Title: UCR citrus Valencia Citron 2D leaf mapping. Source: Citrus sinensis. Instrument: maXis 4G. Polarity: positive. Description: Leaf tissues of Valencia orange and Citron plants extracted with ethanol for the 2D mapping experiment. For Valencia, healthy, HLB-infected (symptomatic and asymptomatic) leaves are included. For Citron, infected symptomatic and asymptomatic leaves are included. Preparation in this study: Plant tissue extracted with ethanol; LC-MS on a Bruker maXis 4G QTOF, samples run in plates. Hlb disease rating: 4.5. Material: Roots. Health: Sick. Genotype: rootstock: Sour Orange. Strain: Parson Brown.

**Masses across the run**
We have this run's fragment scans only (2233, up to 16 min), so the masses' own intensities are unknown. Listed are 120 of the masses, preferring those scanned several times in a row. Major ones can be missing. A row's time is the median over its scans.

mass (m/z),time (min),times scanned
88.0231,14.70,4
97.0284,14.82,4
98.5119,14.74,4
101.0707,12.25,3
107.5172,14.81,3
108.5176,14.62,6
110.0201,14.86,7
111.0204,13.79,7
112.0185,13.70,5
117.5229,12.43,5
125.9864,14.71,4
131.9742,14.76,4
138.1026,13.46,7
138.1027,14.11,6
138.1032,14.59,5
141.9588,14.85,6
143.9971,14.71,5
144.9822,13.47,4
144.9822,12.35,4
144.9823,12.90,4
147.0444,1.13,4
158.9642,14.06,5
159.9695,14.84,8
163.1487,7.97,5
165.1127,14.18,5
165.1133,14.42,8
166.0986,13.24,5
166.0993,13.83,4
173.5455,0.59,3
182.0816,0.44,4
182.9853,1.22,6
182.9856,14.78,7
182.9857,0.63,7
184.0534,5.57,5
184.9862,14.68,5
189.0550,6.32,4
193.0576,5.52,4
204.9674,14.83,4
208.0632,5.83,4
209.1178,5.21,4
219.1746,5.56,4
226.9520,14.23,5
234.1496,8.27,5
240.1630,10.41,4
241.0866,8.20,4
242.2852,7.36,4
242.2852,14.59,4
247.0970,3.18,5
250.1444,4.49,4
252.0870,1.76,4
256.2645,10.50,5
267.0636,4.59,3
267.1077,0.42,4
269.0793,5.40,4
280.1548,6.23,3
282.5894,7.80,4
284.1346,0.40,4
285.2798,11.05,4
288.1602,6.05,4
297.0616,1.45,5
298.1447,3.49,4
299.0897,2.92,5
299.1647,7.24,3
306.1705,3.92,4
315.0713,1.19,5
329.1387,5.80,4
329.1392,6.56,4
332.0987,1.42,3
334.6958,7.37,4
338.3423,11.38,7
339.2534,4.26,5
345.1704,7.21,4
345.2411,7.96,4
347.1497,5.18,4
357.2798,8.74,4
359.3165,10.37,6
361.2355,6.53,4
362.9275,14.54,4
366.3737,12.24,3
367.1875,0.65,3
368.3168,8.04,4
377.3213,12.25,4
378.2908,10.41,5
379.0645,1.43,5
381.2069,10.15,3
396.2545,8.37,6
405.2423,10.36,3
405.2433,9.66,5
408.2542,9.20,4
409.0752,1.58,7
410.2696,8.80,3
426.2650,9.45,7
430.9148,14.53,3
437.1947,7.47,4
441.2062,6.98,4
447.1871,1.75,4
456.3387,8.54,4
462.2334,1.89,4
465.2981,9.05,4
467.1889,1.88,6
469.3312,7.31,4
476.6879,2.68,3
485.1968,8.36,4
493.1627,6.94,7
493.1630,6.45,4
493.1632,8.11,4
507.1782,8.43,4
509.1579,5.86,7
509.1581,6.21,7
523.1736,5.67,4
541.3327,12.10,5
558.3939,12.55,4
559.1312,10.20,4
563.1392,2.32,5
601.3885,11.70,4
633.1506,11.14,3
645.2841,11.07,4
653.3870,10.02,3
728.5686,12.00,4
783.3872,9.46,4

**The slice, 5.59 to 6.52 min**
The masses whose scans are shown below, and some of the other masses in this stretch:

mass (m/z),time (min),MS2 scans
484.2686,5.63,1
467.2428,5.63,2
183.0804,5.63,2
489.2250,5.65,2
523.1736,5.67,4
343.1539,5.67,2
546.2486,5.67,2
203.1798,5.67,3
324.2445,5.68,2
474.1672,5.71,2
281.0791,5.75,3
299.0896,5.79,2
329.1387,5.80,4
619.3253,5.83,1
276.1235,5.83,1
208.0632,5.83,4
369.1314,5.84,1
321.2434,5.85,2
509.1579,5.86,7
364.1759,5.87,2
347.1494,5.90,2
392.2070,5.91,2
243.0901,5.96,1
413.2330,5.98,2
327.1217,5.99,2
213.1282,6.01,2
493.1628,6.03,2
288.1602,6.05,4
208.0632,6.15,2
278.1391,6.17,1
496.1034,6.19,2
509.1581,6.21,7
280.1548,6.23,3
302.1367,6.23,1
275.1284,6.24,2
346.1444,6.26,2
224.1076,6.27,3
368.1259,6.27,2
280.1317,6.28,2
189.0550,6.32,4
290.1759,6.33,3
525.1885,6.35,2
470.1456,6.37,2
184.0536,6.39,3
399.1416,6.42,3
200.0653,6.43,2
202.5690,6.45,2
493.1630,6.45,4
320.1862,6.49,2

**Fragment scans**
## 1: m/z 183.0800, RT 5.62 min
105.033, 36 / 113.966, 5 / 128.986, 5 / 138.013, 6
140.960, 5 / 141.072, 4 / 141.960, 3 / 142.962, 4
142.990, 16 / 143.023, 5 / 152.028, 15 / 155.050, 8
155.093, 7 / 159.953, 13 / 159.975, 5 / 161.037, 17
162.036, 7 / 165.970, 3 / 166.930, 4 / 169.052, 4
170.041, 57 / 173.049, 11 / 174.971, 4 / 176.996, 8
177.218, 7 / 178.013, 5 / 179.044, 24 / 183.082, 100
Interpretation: Composition C13H11O+; not identified further. A better scan would help confirm this. Much of the strong signal is not assigned to this ion.

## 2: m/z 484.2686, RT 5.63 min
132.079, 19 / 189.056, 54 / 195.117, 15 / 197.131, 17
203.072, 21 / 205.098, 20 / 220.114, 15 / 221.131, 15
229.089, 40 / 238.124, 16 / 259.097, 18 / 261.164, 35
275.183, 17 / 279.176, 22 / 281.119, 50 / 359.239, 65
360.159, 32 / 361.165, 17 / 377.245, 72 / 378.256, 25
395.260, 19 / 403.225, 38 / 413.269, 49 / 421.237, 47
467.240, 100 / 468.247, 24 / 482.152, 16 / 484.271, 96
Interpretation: Tentative composition C28H38NO6+. Estimated probability 0.61.
Peaks:
- 189.056 C11H9O3+
- 195.117 C15H15+
- 197.131 C15H17+
- 203.072 C12H11O3+
- 220.114 C16H14N+
- 238.124 C16H16NO+
- 259.097 C15H15O4+
- 261.164 C20H21+
- 279.176 C20H23O+
- 281.119 C18H17O3+
- 359.239 C26H31O+
- 361.165 C20H25O6+
- 395.260 C26H35O3+ (loss of C2H3NO3)
- 403.225 C27H31O3+
- 413.269 C26H37O4+ (loss of C2HNO2)
- 421.237 C27H33O4+ (loss of CH5NO2)
- 467.240 C28H35O6+ (loss of NH3)
- 484.271 C28H38NO6+ precursor

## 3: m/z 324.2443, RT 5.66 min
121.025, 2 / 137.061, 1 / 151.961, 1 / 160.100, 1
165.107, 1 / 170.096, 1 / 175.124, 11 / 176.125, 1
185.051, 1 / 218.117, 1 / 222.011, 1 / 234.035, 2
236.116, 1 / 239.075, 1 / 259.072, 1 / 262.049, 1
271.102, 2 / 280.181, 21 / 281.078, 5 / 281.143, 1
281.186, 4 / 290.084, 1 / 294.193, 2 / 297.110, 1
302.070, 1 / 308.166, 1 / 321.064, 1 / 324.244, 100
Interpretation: Likely 4-[4-(diethylamino)benzenecarboximidoyl]-N,N-diethylaniline, CCN(CC)c1ccc(C(=N)c2ccc(N(CC)CC)cc2)cc1 (C21H29N3, [M+H]+). Estimated probability 0.71.
Ranked candidates for C21H29N3 [M+H]+:
- 4-[4-(diethylamino)benzenecarboximidoyl]-N,N-diethylaniline, CCN(CC)c1ccc(C(=N)c2ccc(N(CC)CC)cc2)cc1, p=71%
- not listed, p=29%
Peaks:
- 170.096 C12H12N+
- 175.124 C11H15N2+ from *C(=N)c1ccc(N(CC)CC)cc1
- 280.181 C18H22N3+ (loss of C3H8)
- 324.244 C21H30N3+ precursor

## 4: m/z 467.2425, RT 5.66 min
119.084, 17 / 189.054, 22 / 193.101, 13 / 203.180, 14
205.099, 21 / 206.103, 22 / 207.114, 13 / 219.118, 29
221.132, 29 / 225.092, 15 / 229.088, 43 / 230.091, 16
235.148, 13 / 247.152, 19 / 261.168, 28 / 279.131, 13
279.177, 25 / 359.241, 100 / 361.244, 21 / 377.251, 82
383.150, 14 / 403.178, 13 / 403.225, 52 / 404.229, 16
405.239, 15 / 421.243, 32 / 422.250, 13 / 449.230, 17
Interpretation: Tentative composition C28H35O6+. Estimated probability 0.84.
Peaks:
- 189.054 C11H9O3+
- 193.101 C15H13+
- 203.180 C15H23+
- 219.118 C17H15+
- 221.132 C17H17+
- 225.092 C15H13O2+
- 229.088 C14H13O3+
- 235.148 C18H19+
- 261.168 C13H25O5+
- 279.177 C20H23O+
- 359.241 C26H31O+
- 377.251 C26H33O2+ (loss of C2H2O4)
- 383.150 C22H23O6+ (loss of C6H12)
- 403.225 C27H31O3+ (loss of CH2O2 + H2O)
- 449.230 C28H33O5+ (loss of H2O)

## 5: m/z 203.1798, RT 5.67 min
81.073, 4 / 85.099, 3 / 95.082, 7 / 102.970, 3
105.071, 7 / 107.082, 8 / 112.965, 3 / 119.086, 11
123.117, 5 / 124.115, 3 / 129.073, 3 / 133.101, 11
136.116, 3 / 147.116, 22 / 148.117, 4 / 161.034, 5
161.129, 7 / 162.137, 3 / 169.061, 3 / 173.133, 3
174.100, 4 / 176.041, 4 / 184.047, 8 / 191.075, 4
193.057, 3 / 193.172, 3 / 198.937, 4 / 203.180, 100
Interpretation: Composition C15H23+; not identified further.

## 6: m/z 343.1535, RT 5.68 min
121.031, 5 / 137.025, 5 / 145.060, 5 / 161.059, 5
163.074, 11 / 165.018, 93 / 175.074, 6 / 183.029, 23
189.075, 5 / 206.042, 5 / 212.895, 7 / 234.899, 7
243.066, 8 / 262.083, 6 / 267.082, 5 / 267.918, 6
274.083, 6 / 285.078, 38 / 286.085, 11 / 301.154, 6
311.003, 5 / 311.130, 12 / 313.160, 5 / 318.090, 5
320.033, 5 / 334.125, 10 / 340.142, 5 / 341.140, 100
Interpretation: Likely formula C20H22O5 ([M+H]+, ion C20H23O5+). Estimated probability 0.82.
Ranked candidates for C20H22O5 [M+H]+:
- CC(C)(C)Cc1c(O)cc(O)c2c1OC(c1ccc(O)cc1)CC2=O, p=7%
- CC(C)=CCc1c(O)cc(O)c2c1OC(C1C=CC(O)=CC1)CC2=O, p=5%
- CC(C)CCc1c(O)cc(O)c2c1OC(c1ccc(O)cc1)CC2=O, p=4%
- 5,7-dihydroxy-2-(4-hydroxyphenyl)-8-pentylchroman-4-one, CCCCCc1c(O)cc(O)c2c1OC(c1ccc(O)cc1)CC2=O, p=4%
- not listed, p=80%
Peaks:
- 161.059 C10H9O2+
- 165.018 C8H5O4+
- 183.029 C8H7O5+
- 189.075 C8H13O5+
- 243.066 C14H11O4+
- 285.078 C16H13O5+ (loss of C4H10)
- 311.130 C19H19O4+ (loss of CH4O)

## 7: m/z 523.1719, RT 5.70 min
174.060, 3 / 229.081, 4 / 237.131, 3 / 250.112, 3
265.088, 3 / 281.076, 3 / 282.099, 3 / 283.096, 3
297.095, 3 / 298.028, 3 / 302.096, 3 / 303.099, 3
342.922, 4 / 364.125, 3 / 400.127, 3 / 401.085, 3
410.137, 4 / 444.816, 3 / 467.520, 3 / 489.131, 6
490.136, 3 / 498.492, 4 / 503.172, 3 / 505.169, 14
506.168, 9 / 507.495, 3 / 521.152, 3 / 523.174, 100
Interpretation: Tentative composition C30H28NaO7+. A better scan would help confirm this.

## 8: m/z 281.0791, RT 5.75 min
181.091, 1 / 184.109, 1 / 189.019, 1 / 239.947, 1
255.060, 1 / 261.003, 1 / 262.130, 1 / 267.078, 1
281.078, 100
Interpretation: Tentative composition C15H14NaO4+. A better scan would help confirm this.

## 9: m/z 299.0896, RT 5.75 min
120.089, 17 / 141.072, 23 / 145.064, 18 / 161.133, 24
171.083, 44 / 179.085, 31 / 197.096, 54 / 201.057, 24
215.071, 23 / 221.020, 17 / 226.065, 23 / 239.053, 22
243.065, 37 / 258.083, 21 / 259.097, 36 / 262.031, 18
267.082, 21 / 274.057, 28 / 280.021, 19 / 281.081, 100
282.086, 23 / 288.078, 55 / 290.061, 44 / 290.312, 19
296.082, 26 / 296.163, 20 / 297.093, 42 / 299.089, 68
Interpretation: Tentative composition C15H16NaO5+. A better scan would help confirm this. Much of the strong signal is not assigned to this ion.

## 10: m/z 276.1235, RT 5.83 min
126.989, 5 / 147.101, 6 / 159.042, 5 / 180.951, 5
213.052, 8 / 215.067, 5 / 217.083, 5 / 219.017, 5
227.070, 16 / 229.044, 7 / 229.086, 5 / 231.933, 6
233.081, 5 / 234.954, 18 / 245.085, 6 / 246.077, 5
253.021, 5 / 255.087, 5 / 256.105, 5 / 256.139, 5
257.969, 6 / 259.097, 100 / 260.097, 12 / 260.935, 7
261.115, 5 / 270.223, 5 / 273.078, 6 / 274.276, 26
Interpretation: Tentative composition C15H18NO4+. Estimated probability 0.87.
Peaks:
- 227.070 C14H11O3+
- 229.086 C14H13O3+ (loss of CH5NO)
- 233.081 C13H13O4+ (loss of C2H5N)
- 246.077 C13H12NO4+ (loss of C2H6)
- 259.097 C15H15O4+ (loss of NH3)

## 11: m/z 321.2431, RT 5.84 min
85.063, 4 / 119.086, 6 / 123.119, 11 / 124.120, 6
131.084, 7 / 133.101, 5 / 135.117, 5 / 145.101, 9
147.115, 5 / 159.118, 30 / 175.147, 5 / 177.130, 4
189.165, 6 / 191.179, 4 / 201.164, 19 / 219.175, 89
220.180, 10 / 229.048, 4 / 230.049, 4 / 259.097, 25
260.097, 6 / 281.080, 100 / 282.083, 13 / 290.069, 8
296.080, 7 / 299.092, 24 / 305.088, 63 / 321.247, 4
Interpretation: Likely formula C20H32O3 ([M+H]+, ion C20H33O3+). Much of the strong signal is not assigned to this ion.

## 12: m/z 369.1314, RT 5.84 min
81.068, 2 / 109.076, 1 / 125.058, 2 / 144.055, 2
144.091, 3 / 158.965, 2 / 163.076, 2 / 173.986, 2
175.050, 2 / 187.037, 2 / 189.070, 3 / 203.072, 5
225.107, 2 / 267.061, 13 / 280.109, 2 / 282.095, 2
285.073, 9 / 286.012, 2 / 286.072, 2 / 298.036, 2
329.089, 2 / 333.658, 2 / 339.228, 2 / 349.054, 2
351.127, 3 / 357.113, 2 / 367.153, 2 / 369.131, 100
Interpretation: Tentative composition C19H22NaO6+.

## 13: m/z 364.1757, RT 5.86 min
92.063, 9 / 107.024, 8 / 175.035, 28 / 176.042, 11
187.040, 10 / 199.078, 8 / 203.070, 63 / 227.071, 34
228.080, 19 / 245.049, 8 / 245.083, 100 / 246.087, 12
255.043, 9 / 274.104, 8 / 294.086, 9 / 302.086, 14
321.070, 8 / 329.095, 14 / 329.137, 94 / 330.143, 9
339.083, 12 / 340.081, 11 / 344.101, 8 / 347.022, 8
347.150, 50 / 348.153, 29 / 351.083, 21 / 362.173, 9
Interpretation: Likely formula C19H22O6 ([M+NH4]+, ion C19H26NO6+). Estimated probability 0.91. Likely class: Coumarins and derivatives.
Ranked candidates for C19H22O6 [M+NH4]+:
- CC(C)CC(=O)OC1C(O)c2c(ccc3ccc(=O)oc23)OC1(C)C, p=33%
- CC(C)CC(=O)OC1c2c(ccc3ccc(=O)oc23)OC(C)(C)C1O, p=8%
- CCC(C)C(=O)OC1C(O)c2c(ccc3ccc(=O)oc23)OC1(C)C, p=6%
- CCC(C)C(=O)OC1c2c(ccc3ccc(=O)oc23)OC(C)(C)C1O, p=3%
- not listed, p=50%
Peaks:
- 187.040 C11H7O3+
- 203.070 C12H11O3+
- 245.083 C14H13O4+
- 329.137 C19H21O5+ (loss of H2O + NH3)
- 347.150 C19H23O6+ (loss of NH3)

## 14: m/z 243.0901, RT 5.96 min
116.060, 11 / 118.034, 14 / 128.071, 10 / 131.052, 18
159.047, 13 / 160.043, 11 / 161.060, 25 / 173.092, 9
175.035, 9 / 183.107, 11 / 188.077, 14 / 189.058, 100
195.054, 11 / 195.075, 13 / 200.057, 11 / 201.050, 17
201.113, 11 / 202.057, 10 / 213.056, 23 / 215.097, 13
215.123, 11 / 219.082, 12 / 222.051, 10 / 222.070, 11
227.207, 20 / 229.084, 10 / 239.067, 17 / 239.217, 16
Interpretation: Neutral losses: CO to 215.097, 3 H2O to 189.058. No confident formula. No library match.

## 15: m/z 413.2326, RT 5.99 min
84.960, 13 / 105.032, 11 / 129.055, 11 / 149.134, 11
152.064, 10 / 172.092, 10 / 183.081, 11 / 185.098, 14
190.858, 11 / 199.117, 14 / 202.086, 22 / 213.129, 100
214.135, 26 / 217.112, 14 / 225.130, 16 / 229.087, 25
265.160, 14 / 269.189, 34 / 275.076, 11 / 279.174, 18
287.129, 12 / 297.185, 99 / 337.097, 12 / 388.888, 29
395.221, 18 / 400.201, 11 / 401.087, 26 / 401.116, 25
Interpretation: Composition C25H33O5+; not identified further. Estimated probability 0.91.
Peaks:
- 129.055 C6H9O3+
- 149.134 C11H17+
- 183.081 C13H11O+
- 185.098 C13H13O+
- 213.129 C15H17O+
- 225.130 C16H17O+
- 229.087 C14H13O3+
- 265.160 C19H21O+
- 269.189 C19H25O+
- 279.174 C20H23O+
- 287.129 C17H19O4+
- 297.185 C20H25O2+
- 395.221 C25H31O4+ (loss of H2O)

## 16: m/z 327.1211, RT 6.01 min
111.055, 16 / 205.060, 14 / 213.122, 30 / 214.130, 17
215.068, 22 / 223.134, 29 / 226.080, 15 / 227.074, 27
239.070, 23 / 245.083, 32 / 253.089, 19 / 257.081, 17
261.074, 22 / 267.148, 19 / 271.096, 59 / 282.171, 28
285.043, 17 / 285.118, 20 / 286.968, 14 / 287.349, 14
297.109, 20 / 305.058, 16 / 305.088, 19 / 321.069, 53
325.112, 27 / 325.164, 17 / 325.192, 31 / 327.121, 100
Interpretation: Tentative composition C17H20NaO5+. A better scan would help confirm this.

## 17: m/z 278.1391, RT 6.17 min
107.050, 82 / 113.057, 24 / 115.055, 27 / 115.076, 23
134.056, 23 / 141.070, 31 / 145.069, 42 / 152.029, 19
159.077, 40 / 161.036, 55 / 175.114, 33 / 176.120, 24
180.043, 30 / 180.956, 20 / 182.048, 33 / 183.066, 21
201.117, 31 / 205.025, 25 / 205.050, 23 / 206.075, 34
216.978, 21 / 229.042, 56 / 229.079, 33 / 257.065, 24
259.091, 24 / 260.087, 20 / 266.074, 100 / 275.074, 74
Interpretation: Fragments with one fitting formula: 141.070 C11H9+, 115.055 C9H7+. No confident formula. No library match.

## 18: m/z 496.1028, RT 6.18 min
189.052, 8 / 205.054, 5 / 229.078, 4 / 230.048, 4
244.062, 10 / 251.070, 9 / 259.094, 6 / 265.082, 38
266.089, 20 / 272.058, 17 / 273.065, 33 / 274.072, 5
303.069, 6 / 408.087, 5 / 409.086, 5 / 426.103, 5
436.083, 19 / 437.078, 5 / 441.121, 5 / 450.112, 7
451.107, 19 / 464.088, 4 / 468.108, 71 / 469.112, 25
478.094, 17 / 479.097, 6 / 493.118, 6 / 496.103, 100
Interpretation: Neutral losses: H2O to 478.094, CO to 468.108, C2H4O2 to 436.083. Tentative formulas, best first: C23H23NNaO8S+, score 0.40. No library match.

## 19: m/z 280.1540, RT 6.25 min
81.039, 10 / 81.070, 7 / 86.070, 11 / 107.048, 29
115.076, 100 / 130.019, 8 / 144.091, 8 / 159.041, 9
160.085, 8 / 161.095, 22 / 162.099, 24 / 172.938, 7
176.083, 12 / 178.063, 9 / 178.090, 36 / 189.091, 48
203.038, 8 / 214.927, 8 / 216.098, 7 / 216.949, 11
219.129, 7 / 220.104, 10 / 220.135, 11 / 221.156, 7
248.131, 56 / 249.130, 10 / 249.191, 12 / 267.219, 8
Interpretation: Tentative composition C15H22NO4+. Estimated probability 0.83.
Peaks:
- 81.070 C6H9+
- 107.048 C7H7O+
- 115.076 C6H11O2+
- 161.095 C11H13O+
- 189.091 C12H13O2+ (loss of C3H9NO2)
- 220.135 C13H18NO2+ (loss of C2H4O2)

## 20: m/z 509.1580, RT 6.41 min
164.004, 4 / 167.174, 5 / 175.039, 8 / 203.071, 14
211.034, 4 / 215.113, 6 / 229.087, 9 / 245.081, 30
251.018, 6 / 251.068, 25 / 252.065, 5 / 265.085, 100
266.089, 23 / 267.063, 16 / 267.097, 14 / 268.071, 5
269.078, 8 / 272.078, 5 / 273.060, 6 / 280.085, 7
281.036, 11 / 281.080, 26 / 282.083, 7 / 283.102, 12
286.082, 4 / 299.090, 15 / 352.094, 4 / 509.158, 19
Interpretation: Likely formula C29H26O7 ([M+Na]+, ion C29H26NaO7+). A better scan would help confirm this. Estimated probability 0.85.
Peaks:
- 203.071 C12H11O3+
- 229.087 C14H13O3+
- 251.068 C14H12NaO3+
- 267.063 C14H12NaO4+
- 269.078 C14H14NaO4+
- 509.158 C29H26NaO7+ precursor

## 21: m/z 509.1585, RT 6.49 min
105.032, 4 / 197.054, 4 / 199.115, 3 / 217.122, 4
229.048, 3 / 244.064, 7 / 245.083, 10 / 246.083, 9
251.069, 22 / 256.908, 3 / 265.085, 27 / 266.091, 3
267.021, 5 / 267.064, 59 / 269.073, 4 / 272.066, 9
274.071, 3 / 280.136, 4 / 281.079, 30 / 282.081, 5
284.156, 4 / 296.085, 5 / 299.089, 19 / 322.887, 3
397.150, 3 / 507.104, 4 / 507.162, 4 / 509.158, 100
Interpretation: Likely formula C29H26O7 ([M+Na]+, ion C29H26NaO7+). A better scan would help confirm this. Estimated probability 0.86.
Peaks:
- 105.032 C5H6NaO+
- 245.083 C14H13O4+
- 251.069 C14H12NaO3+
- 299.089 C15H16NaO5+
- 509.158 C29H26NaO7+ precursor

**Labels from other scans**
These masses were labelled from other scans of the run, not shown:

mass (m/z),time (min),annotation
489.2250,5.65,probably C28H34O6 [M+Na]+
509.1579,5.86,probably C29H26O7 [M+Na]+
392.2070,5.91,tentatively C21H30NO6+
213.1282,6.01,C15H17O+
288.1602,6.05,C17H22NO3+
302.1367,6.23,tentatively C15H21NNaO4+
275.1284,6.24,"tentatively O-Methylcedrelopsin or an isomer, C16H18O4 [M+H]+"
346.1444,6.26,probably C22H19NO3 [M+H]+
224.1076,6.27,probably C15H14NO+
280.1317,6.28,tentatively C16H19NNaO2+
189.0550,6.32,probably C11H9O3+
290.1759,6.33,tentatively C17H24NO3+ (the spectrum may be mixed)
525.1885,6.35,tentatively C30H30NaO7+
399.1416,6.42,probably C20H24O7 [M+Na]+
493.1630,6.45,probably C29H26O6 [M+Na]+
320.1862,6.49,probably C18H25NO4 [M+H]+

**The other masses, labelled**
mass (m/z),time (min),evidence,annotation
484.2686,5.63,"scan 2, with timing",probably [M+NH4]+ of the molecule that gives 489.2250 (C28H34O6)
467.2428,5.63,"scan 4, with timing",probably [M+H]+ of the molecule that gives 489.2250 (C28H34O6)
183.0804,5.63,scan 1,probably C13H11O+ (the spectrum may be mixed)
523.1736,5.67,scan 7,tentatively C30H28NaO7+
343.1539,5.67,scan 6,probably C20H22O5 [M+H]+
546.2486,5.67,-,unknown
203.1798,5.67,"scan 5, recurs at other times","probably C15H23+ (perhaps background, or a peak's tail)"
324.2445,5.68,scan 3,"likely 4-[4-(diethylamino)benzenecarboximidoyl]-N,N-diethylaniline, C21H29N3 [M+H]+, usually a lab contaminant"
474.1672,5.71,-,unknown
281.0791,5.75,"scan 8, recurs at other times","tentatively C15H14NaO4+ (perhaps background, or a peak's tail)"
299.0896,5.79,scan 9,tentatively C15H16NaO5+ (the spectrum may be mixed)
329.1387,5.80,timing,probably [M+H-H2O]+ of the molecule that gives 364.1759 (C19H22O6)
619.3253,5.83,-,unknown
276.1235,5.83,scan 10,tentatively C15H18NO4+
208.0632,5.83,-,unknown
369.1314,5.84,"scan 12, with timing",probably [M+Na]+ of the molecule that gives 364.1759 (C19H22O6)
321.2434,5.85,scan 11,probably C20H32O3 [M+H]+ (the spectrum may be mixed)
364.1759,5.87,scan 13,probably C19H22O6 [M+NH4]+
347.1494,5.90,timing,probably [M+H]+ of the molecule that gives 364.1759 (C19H22O6)
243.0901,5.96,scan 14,unknown
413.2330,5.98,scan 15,C25H33O5+
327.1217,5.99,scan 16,tentatively C17H20NaO5+
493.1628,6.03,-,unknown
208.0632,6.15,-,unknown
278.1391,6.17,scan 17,unknown
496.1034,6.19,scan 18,unknown
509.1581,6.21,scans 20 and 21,probably C29H26O7 [M+Na]+
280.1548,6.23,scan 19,tentatively C15H22NO4+
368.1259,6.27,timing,probably [M+Na]+ of the molecule that gives 346.1444 (C22H19NO3)
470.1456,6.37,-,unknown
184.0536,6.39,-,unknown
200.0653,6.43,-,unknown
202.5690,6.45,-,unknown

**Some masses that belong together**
- At 5.65 min, 3 masses probably come from one molecule, C28H34O6: 489.2250 [M+Na]+, 467.2428 [M+H]+ and 484.2686 [M+NH4]+.
- At 5.87 min, 4 masses probably come from one molecule, C19H22O6: 364.1759 [M+NH4]+, 347.1494 [M+H]+, 369.1314 [M+Na]+ and 329.1387 [M+H-H2O]+.
- At 6.26 min, 2 masses probably come from one molecule, C22H19NO3: 346.1444 [M+H]+ and 368.1259 [M+Na]+.